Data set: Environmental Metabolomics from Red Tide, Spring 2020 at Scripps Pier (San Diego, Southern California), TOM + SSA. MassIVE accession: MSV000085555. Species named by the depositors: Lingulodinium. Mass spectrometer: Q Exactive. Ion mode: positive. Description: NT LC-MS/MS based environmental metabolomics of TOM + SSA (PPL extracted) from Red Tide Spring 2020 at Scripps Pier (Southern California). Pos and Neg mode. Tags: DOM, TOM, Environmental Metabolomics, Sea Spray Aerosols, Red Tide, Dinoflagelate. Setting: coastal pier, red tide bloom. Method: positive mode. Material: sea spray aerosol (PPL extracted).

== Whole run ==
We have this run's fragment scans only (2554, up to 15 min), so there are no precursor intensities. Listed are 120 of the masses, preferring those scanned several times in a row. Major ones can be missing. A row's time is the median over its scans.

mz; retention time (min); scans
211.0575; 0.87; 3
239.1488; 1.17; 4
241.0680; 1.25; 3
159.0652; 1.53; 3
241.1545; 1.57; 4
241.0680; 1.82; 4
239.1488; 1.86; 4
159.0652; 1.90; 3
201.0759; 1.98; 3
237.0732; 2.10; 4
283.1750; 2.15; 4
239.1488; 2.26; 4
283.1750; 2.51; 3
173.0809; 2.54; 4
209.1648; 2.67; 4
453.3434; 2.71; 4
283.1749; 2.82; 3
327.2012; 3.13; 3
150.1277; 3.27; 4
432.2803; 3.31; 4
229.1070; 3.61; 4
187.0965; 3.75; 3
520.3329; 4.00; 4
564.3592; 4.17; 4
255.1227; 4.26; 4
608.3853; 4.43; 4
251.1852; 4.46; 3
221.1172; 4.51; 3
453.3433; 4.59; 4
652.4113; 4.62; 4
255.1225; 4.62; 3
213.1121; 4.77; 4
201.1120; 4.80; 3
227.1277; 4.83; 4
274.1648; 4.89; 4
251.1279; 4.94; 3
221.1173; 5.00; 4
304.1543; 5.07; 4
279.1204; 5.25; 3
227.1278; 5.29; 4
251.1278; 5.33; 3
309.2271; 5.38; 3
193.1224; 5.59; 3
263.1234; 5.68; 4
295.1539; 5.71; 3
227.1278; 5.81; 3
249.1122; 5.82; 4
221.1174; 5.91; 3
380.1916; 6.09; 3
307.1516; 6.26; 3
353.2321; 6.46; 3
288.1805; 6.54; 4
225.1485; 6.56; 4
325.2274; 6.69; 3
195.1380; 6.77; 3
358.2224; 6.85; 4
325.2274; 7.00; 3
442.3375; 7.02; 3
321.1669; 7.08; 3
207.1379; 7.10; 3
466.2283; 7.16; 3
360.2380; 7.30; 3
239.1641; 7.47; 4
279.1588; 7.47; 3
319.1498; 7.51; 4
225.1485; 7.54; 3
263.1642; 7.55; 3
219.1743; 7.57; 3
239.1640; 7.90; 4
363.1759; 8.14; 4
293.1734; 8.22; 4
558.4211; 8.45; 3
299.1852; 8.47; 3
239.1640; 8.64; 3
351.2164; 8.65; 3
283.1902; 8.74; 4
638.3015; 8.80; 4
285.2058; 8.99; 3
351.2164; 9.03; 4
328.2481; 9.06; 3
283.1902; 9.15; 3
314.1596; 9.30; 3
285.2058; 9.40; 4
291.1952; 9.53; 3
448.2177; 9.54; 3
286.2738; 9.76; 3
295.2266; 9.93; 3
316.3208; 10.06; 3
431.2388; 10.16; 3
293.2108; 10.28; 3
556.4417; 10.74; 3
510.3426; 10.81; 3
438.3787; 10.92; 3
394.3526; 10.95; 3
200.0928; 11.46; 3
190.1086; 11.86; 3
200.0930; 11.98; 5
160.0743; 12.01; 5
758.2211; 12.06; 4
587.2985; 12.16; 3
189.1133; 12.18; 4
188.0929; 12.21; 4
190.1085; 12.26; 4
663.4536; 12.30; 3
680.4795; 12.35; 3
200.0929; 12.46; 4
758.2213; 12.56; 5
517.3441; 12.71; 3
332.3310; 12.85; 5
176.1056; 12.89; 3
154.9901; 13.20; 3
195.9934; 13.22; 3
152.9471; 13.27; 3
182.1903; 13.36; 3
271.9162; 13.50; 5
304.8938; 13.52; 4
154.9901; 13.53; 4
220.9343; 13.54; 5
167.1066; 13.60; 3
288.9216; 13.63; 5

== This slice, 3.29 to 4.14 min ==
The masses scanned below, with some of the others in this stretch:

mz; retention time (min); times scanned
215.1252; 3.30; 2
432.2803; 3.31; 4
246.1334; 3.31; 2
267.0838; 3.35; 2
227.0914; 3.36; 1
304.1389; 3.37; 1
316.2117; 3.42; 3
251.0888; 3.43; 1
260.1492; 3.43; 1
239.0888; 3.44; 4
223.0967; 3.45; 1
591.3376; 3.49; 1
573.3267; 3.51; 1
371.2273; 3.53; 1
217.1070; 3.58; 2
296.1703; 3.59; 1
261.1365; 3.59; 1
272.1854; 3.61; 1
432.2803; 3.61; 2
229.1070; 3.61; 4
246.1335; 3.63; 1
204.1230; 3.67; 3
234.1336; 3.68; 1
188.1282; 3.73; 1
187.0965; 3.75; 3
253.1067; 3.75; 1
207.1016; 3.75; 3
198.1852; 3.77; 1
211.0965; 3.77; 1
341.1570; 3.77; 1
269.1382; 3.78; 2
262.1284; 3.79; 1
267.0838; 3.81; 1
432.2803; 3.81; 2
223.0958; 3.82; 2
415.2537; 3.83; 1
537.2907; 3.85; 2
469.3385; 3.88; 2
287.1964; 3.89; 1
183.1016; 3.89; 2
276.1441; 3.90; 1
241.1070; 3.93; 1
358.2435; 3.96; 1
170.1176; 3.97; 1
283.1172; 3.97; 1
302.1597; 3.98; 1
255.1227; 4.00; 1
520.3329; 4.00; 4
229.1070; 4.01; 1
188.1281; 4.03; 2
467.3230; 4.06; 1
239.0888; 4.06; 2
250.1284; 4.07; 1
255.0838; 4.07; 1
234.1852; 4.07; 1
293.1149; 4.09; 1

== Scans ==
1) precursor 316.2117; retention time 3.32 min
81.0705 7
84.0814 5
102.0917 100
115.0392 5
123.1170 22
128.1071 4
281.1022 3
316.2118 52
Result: C16H30NO5+; most likely C16H29NO5 as [M+H]+. No structure assigned. Likely class: Fatty Acyls.
Chance of each structure for C16H29NO5 [M+H]+:
COC(=O)CCC(=O)OCCN1C(C)(C)CC(O)CC1(C)C, p=0.11
CC1(C)CC(OC(=O)CCCC(=O)O)CC(C)(C)N1CCO (in silico), p=0.03
COC(=O)CCC(=O)OC1CC(C)(C)N(CCO)C(C)(C)C1 (in silico), p=0.03
none of these, p=0.83
Peak formulas, by exact mass:
81.0705: C6H9+
84.0814: C5H10N+
102.0917: C5H12NO+
115.0392: C5H7O3+
123.1170: C9H15+
316.2118: C16H30NO5+ precursor

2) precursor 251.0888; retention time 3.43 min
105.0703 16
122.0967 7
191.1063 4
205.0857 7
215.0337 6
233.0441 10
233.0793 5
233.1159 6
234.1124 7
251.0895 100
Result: Best ion formula, uncertain: C11H16NaO5+.
Peak formulas, by exact mass:
105.0703: C8H9+
233.0793: C11H14NaO4+ loss of H2O
251.0895: C11H16NaO5+ precursor

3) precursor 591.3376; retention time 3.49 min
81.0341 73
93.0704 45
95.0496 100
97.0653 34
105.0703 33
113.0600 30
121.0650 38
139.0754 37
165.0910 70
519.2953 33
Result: Best ion formula, uncertain: C29H51O12+. This ion alone may not settle the call.
Peak formulas, by exact mass:
81.0341: C5H5O+
93.0704: C7H9+
95.0496: C6H7O+
97.0653: C6H9O+
105.0703: C8H9+
113.0600: C6H9O2+
121.0650: C8H9O+
139.0754: C8H11O2+
165.0910: C10H13O2+
519.2953: C29H43O8+

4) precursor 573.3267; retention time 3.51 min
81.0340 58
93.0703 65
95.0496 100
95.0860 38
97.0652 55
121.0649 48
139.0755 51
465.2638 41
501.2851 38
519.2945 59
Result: C29H49O11+; most likely C29H48O11 as [M+H]+. No structure assigned.
Peak formulas, by exact mass:
81.0340: C5H5O+
93.0703: C7H9+
95.0496: C6H7O+
95.0860: C7H11+
97.0652: C6H9O+
121.0649: C8H9O+
139.0755: C8H11O2+
501.2851: C29H41O7+
519.2945: C29H43O8+ loss of 3 H2O

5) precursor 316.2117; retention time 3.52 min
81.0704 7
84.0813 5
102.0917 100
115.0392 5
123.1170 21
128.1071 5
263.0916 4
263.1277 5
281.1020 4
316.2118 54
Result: C16H30NO5+; most likely C16H29NO5 as [M+H]+. No structure assigned.
Peak formulas, by exact mass:
81.0704: C6H9+
84.0813: C5H10N+
102.0917: C5H12NO+
115.0392: C5H7O3+
123.1170: C9H15+
128.1071: C7H14NO+
316.2118: C16H30NO5+ precursor

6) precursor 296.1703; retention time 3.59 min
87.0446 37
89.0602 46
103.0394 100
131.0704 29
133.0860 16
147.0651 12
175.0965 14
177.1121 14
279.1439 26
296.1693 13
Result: Tentatively 1,4,7,10,13,16-hexaoxacyclooctadecan-2-one, O=C1COCCOCCOCCOCCOCCO1 (C12H22O7, [M+NH4]+).
Chance of each structure for C12H22O7 [M+NH4]+:
1,4,7,10,13,16-hexaoxacyclooctadecan-2-one, O=C1COCCOCCOCCOCCOCCO1, p=0.66
none of these, p=0.34
Peak formulas, by exact mass:
87.0446: C4H7O2+
89.0602: C4H9O2+
103.0394: C4H7O3+
131.0704: C6H11O3+
147.0651: C6H11O4+
175.0965: C8H15O4+
177.1121: C8H17O4+
279.1439: C12H23O7+ loss of NH3
296.1693: C12H26NO7+ precursor

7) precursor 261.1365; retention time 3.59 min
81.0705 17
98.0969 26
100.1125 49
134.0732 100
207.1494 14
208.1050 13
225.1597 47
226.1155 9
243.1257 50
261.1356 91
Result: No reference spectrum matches. Candidate ion formulas, none certain: C12H22ClN2O2+, score 0.15. Mass differences fit H2O to 243.1257, HCl to 225.1597. Small ions: 100.1125 C6H14N+, 98.0969 C6H12N+, 81.0705 C6H9+.

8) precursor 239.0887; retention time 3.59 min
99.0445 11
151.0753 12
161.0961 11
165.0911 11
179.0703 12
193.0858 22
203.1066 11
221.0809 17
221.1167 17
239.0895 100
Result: C10H16NaO5+; most likely C10H16O5 as [M+Na]+. No structure assigned. This scan alone may not settle the call.
Peak formulas, by exact mass:
99.0445: C5H7O2+
151.0753: C9H11O2+
165.0911: C10H13O2+
179.0703: C10H11O3+
239.0895: C10H16NaO5+ precursor

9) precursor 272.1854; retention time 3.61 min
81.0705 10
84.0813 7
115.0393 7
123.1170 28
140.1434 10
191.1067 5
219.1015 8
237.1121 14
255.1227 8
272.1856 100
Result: C14H26NO4+; most likely C14H25NO4 as [M+H]+. No structure assigned. This scan alone may not settle the call.
Chance of each structure for C14H25NO4 [M+H]+:
CC1(C)CC(OC(=O)CCCC(=O)O)CC(C)(C)N1, p=0.07
COC(=O)CCC(=O)OC1CC(C)(C)NC(C)(C)C1, p=0.05
none of these, p=0.88
Peak formulas, by exact mass:
81.0705: C6H9+
84.0813: C5H10N+
115.0393: C5H7O3+
123.1170: C9H15+
140.1434: C9H18N+
191.1067: C12H15O2+
272.1856: C14H26NO4+ precursor

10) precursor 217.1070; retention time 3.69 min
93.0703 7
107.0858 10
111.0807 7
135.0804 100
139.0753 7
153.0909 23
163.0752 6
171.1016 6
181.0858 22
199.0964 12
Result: C10H17O5+; most likely C10H16O5 as [M+H]+. No structure assigned.
Peak formulas, by exact mass:
93.0703: C7H9+
107.0858: C8H11+
111.0807: C7H11O+
139.0753: C8H11O2+ loss of C2H6O3
153.0909: C9H13O2+ loss of CH2O2 + H2O
163.0752: C10H11O2+ loss of 3 H2O
171.1016: C9H15O3+ loss of CH2O2
181.0858: C10H13O3+ loss of 2 H2O
199.0964: C10H15O4+ loss of H2O

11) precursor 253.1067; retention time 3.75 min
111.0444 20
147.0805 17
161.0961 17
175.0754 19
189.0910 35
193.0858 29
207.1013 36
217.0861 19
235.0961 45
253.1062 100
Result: Composition C13H17O5+; not identified further.
Peak formulas, by exact mass:
111.0444: C6H7O2+
147.0805: C10H11O+
161.0961: C11H13O+ loss of C2H4O4
175.0754: C11H11O2+ loss of C2H6O3
189.0910: C12H13O2+ loss of CH2O2 + H2O
193.0858: C11H13O3+ loss of C2H4O2
207.1013: C12H15O3+ loss of CH2O2
217.0861: C13H13O3+ loss of 2 H2O
235.0961: C13H15O4+ loss of H2O
253.1062: C13H17O5+ precursor

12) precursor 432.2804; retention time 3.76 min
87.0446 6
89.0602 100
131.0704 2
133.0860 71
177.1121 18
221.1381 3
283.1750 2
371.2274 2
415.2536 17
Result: [M+NH4]+ of C18H38O10, probably Nonaethylene glycol, OCCOCCOCCOCCOCCOCCOCCOCCOCCO. Likely class: Organooxygen compounds.
Chance of each structure for C18H38O10 [M+NH4]+:
Nonaethylene glycol, OCCOCCOCCOCCOCCOCCOCCOCCOCCO, p=0.88
none of these, p=0.12
Peak formulas, by exact mass:
87.0446: C4H7O2+
89.0602: C4H9O2+ (*CCOCCO)
177.1121: C8H17O4+ (*CCOCCOCCOCCO)
415.2536: C18H39O10+ loss of NH3

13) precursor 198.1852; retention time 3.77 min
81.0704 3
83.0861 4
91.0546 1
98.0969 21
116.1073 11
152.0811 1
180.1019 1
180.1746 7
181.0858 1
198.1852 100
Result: C12H24NO+; most likely C12H23NO as [M+H]+. No structure assigned. Likely class: Organooxygen compounds.
Chance of each structure for C12H23NO [M+H]+:
2-(cyclohexylamino)cyclohexan-1-ol, OC1CCCCC1NC1CCCCC1, p=0.45
none of these, p=0.55
Peak formulas, by exact mass:
81.0704: C6H9+
83.0861: C6H11+
98.0969: C6H12N+
116.1073: C6H14NO+ loss of C6H10
180.1746: C12H22N+ loss of H2O
198.1852: C12H24NO+ precursor

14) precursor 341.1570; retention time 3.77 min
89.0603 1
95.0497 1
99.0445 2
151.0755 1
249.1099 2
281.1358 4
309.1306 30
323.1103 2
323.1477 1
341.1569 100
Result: Best ion formula, uncertain: C15H26NaO7+.
Peak formulas, by exact mass:
89.0603: C4H9O2+
95.0497: C6H7O+
99.0445: C5H7O2+
151.0755: C9H11O2+
249.1099: C12H18NaO4+ loss of C3H8O3
281.1358: C13H22NaO5+ loss of C2H4O2
309.1306: C14H22NaO6+ loss of CH4O
323.1477: C15H24NaO6+ loss of H2O
341.1569: C15H26NaO7+ precursor

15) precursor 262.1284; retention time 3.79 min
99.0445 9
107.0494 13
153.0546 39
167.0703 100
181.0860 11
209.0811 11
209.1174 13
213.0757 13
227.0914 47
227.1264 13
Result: C11H20NO6+; most likely C11H16O6 as [M+NH4]+. No structure assigned.
Peak formulas, by exact mass:
99.0445: C5H7O2+
107.0494: C7H7O+
153.0546: C8H9O3+
167.0703: C9H11O3+
181.0860: C10H13O3+
209.0811: C11H13O4+ loss of 2 H2O + NH3
213.0757: C10H13O5+
227.0914: C11H15O5+ loss of H2O + NH3

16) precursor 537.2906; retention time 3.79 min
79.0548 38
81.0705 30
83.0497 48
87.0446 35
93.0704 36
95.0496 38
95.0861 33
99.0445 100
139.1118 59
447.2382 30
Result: C25H45O12+; most likely C25H44O12 as [M+H]+. No structure assigned.
Peak formulas, by exact mass:
79.0548: C6H7+
81.0705: C6H9+
83.0497: C5H7O+
87.0446: C4H7O2+
93.0704: C7H9+
95.0496: C6H7O+
95.0861: C7H11+
99.0445: C5H7O2+
139.1118: C9H15O+
447.2382: C25H35O7+

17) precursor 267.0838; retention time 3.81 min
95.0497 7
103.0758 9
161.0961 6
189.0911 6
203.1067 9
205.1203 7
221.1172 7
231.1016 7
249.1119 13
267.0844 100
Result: Appears at about the same time as scan 15, and the two masses fit one molecule, C11H16O6, as [M+NH4]+ there and [M+Na]+ here. The ion is then C11H16NaO6+.
Peak formulas, by exact mass:
95.0497: C6H7O+
103.0758: C5H11O2+
267.0844: C11H16NaO6+ precursor

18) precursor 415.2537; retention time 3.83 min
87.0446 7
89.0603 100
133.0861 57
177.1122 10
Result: Comes out with scan 12, and the two masses fit one molecule, C18H38O10, as [M+NH4]+ there and [M+H]+ here. [M+H]+ of C18H38O10. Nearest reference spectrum Nonaethylene glycol, OCCOCCOCCOCCOCCOCCOCCOCCOCCO; the fit is partial, so an isomer is as likely.
Peak formulas, by exact mass:
87.0446: C4H7O2+
89.0603: C4H9O2+
177.1122: C8H17O4+

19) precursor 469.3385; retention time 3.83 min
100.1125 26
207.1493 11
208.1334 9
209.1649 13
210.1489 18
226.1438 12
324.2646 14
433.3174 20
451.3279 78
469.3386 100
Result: C24H45N4O5+; most likely C24H44N4O5 as [M+H]+. No structure assigned. Likely class: Lactams.
Peak formulas, by exact mass:
100.1125: C6H14N+
207.1493: C12H19N2O+
208.1334: C12H18NO2+
209.1649: C12H21N2O+
210.1489: C12H20NO2+
226.1438: C12H20NO3+
324.2646: C18H34N3O2+
433.3174: C24H41N4O3+ loss of 2 H2O
451.3279: C24H43N4O4+ loss of H2O
469.3386: C24H45N4O5+ precursor

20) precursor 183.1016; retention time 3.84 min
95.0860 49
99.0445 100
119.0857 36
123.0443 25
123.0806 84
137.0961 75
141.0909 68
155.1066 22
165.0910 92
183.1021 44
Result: Composition C10H15O3+; not identified further.
Peak formulas, by exact mass:
95.0860: C7H11+ loss of C3H4O3
99.0445: C5H7O2+ loss of C5H8O
119.0857: C9H11+ loss of CH2O2 + H2O
123.0443: C7H7O2+ loss of C3H8O
137.0961: C9H13O+ loss of CH2O2
141.0909: C8H13O2+ loss of C2H2O
155.1066: C9H15O2+ loss of CO
165.0910: C10H13O2+ loss of H2O
183.1021: C10H15O3+ precursor

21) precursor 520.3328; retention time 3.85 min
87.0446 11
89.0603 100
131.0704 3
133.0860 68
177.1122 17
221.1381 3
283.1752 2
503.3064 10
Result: [M+NH4]+ of undecaethylene glycol (C22H46O12); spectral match. C(COCCOCCOCCO)OCCOCCOCCOCCOCCOCCOCCO.
Peak formulas, by exact mass:
87.0446: C4H7O2+
89.0603: C4H9O2+ (*CCOCCO)
131.0704: C6H11O3+
177.1122: C8H17O4+ (*CCOCCOCCOCCO)
221.1381: C10H21O5+ (*CCOCCOCCOCCOCCO)
503.3064: C22H47O12+ loss of NH3

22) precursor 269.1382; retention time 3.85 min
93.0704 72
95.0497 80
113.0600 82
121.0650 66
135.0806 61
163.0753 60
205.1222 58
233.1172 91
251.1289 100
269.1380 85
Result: Composition C14H21O5+; not identified further.
Peak formulas, by exact mass:
93.0704: C7H9+
95.0497: C6H7O+
113.0600: C6H9O2+
121.0650: C8H9O+
163.0753: C10H11O2+
205.1222: C13H17O2+ loss of CH2O2 + H2O
233.1172: C14H17O3+ loss of 2 H2O
251.1289: C14H19O4+ loss of H2O
269.1380: C14H21O5+ precursor

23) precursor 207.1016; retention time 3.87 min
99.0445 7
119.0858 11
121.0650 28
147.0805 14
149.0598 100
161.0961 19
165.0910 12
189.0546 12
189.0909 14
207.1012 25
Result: Composition C12H15O3+; not identified further.
Peak formulas, by exact mass:
99.0445: C5H7O2+
119.0858: C9H11+ loss of C3H4O3
121.0650: C8H9O+ loss of C4H6O2
147.0805: C10H11O+ loss of C2H4O2
149.0598: C9H9O2+ loss of C3H6O
161.0961: C11H13O+ loss of CH2O2
165.0910: C10H13O2+ loss of C2H2O
189.0909: C12H13O2+ loss of H2O
207.1012: C12H15O3+ precursor

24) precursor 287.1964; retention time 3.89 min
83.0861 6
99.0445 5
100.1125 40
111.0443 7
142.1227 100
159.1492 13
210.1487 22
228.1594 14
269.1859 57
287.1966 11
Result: C14H27N2O4+; most likely C14H26N2O4 as [M+H]+. No structure assigned.
Chance of each structure for C14H26N2O4 [M+H]+:
CC(=O)NCCCCCCNC(=O)CCCCC(=O)O (in silico), p=0.17
none of these, p=0.83
Peak formulas, by exact mass:
83.0861: C6H11+
99.0445: C5H7O2+
100.1125: C6H14N+
111.0443: C6H7O2+
142.1227: C8H16NO+
159.1492: C8H19N2O+
210.1487: C12H20NO2+ loss of C2H7NO2
228.1594: C12H22NO3+ loss of C2H5NO
269.1859: C14H25N2O3+ loss of H2O
287.1966: C14H27N2O4+ precursor

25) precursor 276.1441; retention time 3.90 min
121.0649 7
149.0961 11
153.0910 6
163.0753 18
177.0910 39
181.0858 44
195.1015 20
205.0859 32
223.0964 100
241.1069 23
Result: Composition C12H22NO6+; not identified further.
Peak formulas, by exact mass:
121.0649: C8H9O+
153.0910: C9H13O2+
163.0753: C10H11O2+
177.0910: C11H13O2+
181.0858: C10H13O3+
195.1015: C11H15O3+
205.0859: C12H13O3+
223.0964: C12H15O4+ loss of 2 H2O + NH3
241.1069: C12H17O5+ loss of H2O + NH3

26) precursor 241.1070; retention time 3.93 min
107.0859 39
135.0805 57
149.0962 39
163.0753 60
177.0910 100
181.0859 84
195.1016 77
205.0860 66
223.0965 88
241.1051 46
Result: Composition C12H17O5+; not identified further.
Peak formulas, by exact mass:
107.0859: C8H11+
163.0753: C10H11O2+ loss of C2H6O3
177.0910: C11H13O2+ loss of CH2O2 + H2O
181.0859: C10H13O3+ loss of C2H4O2
195.1016: C11H15O3+ loss of CH2O2
205.0860: C12H13O3+ loss of 2 H2O
223.0965: C12H15O4+ loss of H2O
241.1051: C12H17O5+ precursor

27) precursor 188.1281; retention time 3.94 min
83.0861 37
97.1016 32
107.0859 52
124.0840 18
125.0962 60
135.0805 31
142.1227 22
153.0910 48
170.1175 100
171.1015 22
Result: Tentatively 9-amino-9-oxononanoic acid, NC(=O)CCCCCCCC(=O)O (C9H17NO3, [M+H]+). Likely class: Fatty Acyls.
Chance of each structure for C9H17NO3 [M+H]+:
9-amino-9-oxononanoic acid, NC(=O)CCCCCCCC(=O)O, p=0.52
8-amino-7-oxononanoic acid, CC(N)C(=O)CCCCCC(=O)O, p=0.07
8-amino-2-methyl-8-oxooctanoic acid, CC(CCCCCC(N)=O)C(=O)O, p=0.05
none of these, p=0.36
Peak formulas, by exact mass:
83.0861: C6H11+
97.1016: C7H13+ loss of C2H5NO3
107.0859: C8H11+
125.0962: C8H13O+ loss of CH5NO2
142.1227: C8H16NO+ loss of CH2O2
153.0910: C9H13O2+ loss of H2O + NH3
170.1175: C9H16NO2+ loss of H2O
171.1015: C9H15O3+ loss of NH3

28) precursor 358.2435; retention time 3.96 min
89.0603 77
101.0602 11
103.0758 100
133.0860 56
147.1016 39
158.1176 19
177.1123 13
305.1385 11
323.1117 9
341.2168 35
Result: Tentatively COCCOCCOCCOCCOCCOCCOCCO (C15H32O8, [M+NH4]+). Likely class: Organooxygen compounds.
Chance of each structure for C15H32O8 [M+NH4]+:
COCCOCCOCCOCCOCCOCCOCCO, p=0.69
none of these, p=0.31
Peak formulas, by exact mass:
89.0603: C4H9O2+
101.0602: C5H9O2+
103.0758: C5H11O2+
147.1016: C7H15O3+
158.1176: C8H16NO2+
177.1123: C8H17O4+
341.2168: C15H33O8+ loss of NH3

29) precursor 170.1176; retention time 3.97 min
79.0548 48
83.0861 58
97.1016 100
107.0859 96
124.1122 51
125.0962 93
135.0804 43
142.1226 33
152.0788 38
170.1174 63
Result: Elutes with scan 27, and together they fit one molecule, C9H17NO3, as [M+H]+ there and [M+H-H2O]+ here. The ion is then C9H16NO2+.
Peak formulas, by exact mass:
79.0548: C6H7+ loss of C3H9NO2
83.0861: C6H11+ loss of C3H5NO2
97.1016: C7H13+ loss of C2H3NO2
107.0859: C8H11+ loss of CH5NO2
124.1122: C8H14N+ loss of CH2O2
125.0962: C8H13O+ loss of CH3NO
142.1226: C8H16NO+ loss of CO
170.1174: C9H16NO2+ precursor

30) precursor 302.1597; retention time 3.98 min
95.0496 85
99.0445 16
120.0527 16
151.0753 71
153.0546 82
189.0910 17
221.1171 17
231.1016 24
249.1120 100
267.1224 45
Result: C14H24NO6+; most likely C14H20O6 as [M+NH4]+. No structure assigned.
Peak formulas, by exact mass:
95.0496: C6H7O+
99.0445: C5H7O2+
151.0753: C9H11O2+
153.0546: C8H9O3+
189.0910: C12H13O2+
221.1171: C13H17O3+
231.1016: C14H15O3+
249.1120: C14H17O4+ loss of 2 H2O + NH3
267.1224: C14H19O5+ loss of H2O + NH3

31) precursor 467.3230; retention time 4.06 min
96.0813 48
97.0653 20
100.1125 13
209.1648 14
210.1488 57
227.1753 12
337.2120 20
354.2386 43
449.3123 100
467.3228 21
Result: C24H43N4O5+; most likely C24H42N4O5 as [M+H]+. No structure assigned. Likely class: Lactams.
Peak formulas, by exact mass:
96.0813: C6H10N+
97.0653: C6H9O+
100.1125: C6H14N+
209.1648: C12H21N2O+
210.1488: C12H20NO2+
227.1753: C12H23N2O2+
337.2120: C18H29N2O4+
354.2386: C18H32N3O4+
449.3123: C24H41N4O4+ loss of H2O
467.3228: C24H43N4O5+ precursor

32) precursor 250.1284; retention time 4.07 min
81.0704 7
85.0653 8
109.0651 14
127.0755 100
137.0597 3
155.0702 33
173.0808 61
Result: C10H20NO6+; most likely C10H16O6 as [M+NH4]+. No structure assigned. Likely class: Carboxylic acids and derivatives.
Chance of each structure for C10H16O6 [M+NH4]+:
4-acetyloxyoctanedioic acid, CC(=O)OC(CCCC(=O)O)CCC(=O)O, p=0.10
none of these, p=0.90
Peak formulas, by exact mass:
81.0704: C6H9+
85.0653: C5H9O+
109.0651: C7H9O+
127.0755: C7H11O2+
155.0702: C8H11O3+
173.0808: C8H13O4+ loss of C2H7NO2

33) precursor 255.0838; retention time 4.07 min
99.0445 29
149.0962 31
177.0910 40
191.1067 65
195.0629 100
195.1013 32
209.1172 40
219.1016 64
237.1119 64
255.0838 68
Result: Elutes with scan 32, and together they fit one molecule, C10H16O6, as [M+NH4]+ there and [M+Na]+ here. So this ion is probably C10H16NaO6+.
Peak formulas, by exact mass:
99.0445: C5H7O2+
195.0629: C8H12NaO4+ loss of C2H4O2
255.0838: C10H16NaO6+ precursor

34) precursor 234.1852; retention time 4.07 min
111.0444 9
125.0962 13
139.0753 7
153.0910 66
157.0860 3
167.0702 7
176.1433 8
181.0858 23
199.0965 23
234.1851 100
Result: C15H24NO+; most likely C15H23NO as [M+H]+. No structure assigned. Much of the strong signal is not assigned to this ion.

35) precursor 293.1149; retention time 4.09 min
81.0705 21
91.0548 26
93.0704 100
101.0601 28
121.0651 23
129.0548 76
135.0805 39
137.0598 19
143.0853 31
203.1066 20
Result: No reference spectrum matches. Candidate ion formulas, none certain: C12H22O6P+, score 0.83; C17H18NaO3+, score 0.12. Top candidate: [M+H]+ of C12H21O6P. Assuming C12H22O6P+: peaks explained: 143.0853 C11H11+, 137.0598 C8H9O2+, 129.0548 C6H9O3+, 121.0651 C8H9O+, 101.0601 C5H9O2+, 93.0704 C7H9+, 91.0548 C7H7+, 81.0705 C6H9+.

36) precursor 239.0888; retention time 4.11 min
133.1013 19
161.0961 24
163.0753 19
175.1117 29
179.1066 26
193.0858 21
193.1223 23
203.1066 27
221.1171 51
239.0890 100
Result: Composition C10H16NaO5+; not identified further. This ion alone may not settle the call.
Peak formulas, by exact mass:
163.0753: C10H11O2+
239.0890: C10H16NaO5+ precursor

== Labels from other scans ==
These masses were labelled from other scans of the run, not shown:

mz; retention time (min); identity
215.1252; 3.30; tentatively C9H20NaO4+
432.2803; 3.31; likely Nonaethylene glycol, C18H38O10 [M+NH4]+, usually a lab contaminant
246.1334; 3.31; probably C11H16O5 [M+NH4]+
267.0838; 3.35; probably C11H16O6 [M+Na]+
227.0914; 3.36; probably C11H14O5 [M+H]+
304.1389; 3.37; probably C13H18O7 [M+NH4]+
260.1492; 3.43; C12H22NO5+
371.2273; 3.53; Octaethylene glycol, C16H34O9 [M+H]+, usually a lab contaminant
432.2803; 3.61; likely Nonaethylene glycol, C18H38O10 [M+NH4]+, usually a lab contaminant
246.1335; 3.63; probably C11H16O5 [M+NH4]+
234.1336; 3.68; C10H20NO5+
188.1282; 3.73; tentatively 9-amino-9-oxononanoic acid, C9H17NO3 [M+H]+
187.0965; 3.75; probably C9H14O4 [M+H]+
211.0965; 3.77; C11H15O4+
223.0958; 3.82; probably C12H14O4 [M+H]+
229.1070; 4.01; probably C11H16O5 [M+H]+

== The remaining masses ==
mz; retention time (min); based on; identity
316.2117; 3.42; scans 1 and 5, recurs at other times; probably C16H29NO5 [M+H]+ (perhaps background, or a peak's tail)
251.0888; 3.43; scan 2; tentatively C11H16NaO5+
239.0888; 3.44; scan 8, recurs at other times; probably C10H16O5 [M+Na]+ (perhaps background, or a peak's tail)
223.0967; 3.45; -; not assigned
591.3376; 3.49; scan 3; tentatively C29H51O12+
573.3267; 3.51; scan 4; probably C29H48O11 [M+H]+
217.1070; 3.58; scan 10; probably C10H16O5 [M+H]+
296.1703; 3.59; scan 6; tentatively 1,4,7,10,13,16-hexaoxacyclooctadecan-2-one, C12H22O7 [M+NH4]+, usually a lab contaminant
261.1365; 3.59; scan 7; not assigned
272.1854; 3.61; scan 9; probably C14H25NO4 [M+H]+
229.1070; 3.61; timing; probably [M+H]+ of the molecule that gives 246.1335 (C11H16O5)
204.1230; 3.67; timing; probably [M+NH4]+ of the molecule that gives 187.0965 (C9H14O4)
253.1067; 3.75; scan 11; C13H17O5+
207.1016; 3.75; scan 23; C12H15O3+
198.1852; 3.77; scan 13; probably C12H23NO [M+H]+
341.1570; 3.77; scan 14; tentatively C15H26NaO7+
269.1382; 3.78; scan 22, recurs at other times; C14H21O5+ (perhaps background, or a peak's tail)
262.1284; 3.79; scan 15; probably C11H16O6 [M+NH4]+
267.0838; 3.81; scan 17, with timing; probably [M+Na]+ of the molecule that gives 262.1284 (C11H16O6)
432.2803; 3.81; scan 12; likely Nonaethylene glycol, C18H38O10 [M+NH4]+, usually a lab contaminant
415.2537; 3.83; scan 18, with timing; probably [M+H]+ of the molecule that gives 432.2803 (likely Nonaethylene glycol), usually a lab contaminant
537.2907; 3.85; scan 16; probably C25H44O12 [M+H]+
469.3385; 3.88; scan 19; probably C24H44N4O5 [M+H]+
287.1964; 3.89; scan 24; probably C14H26N2O4 [M+H]+
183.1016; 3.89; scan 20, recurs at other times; C10H15O3+ (perhaps background, or a peak's tail)
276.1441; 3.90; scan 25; C12H22NO6+
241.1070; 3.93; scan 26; C12H17O5+
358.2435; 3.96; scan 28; tentatively COCCOCCOCCOCCOCCOCCOCCO, C15H32O8 [M+NH4]+, usually a lab contaminant
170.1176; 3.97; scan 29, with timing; probably [M+H-H2O]+ of the molecule that gives 188.1281 (tentatively 9-amino-9-oxononanoic acid)
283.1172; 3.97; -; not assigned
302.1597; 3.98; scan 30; probably C14H20O6 [M+NH4]+
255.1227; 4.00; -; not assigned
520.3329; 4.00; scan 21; putatively undecaethylene glycol, C22H46O12 [M+NH4]+, usually a lab contaminant
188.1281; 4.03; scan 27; tentatively 9-amino-9-oxononanoic acid, C9H17NO3 [M+H]+
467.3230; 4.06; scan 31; probably C24H42N4O5 [M+H]+
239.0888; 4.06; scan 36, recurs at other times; probably C10H16NaO5+ (perhaps background, or a peak's tail)
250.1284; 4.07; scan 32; probably C10H16O6 [M+NH4]+
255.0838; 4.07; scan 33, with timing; probably [M+Na]+ of the molecule that gives 250.1284 (C10H16O6)
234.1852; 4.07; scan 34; probably C15H23NO [M+H]+ (the spectrum may be mixed)
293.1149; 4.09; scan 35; not assigned

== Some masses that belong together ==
- At 3.63 min, 2 masses probably come from one molecule, C11H16O5: 246.1335 [M+NH4]+ and 229.1070 [M+H]+.
- At 3.75 min, 2 masses probably come from one molecule, C9H14O4: 187.0965 [M+H]+ and 204.1230 [M+NH4]+.
- At 3.79 min, 2 masses probably come from one molecule, C11H16O6: 262.1284 [M+NH4]+ and 267.0838 [M+Na]+.
- At 3.81 min, 2 masses probably come from one molecule, likely Nonaethylene glycol (C18H38O10), usually a lab contaminant: 432.2803 [M+NH4]+ and 415.2537 [M+H]+.
- At 4.03 min, 2 masses probably come from one molecule, tentatively 9-amino-9-oxononanoic acid (C9H17NO3): 188.1281 [M+H]+ and 170.1176 [M+H-H2O]+.
- At 4.07 min, 2 masses probably come from one molecule, C10H16O6: 250.1284 [M+NH4]+ and 255.0838 [M+Na]+.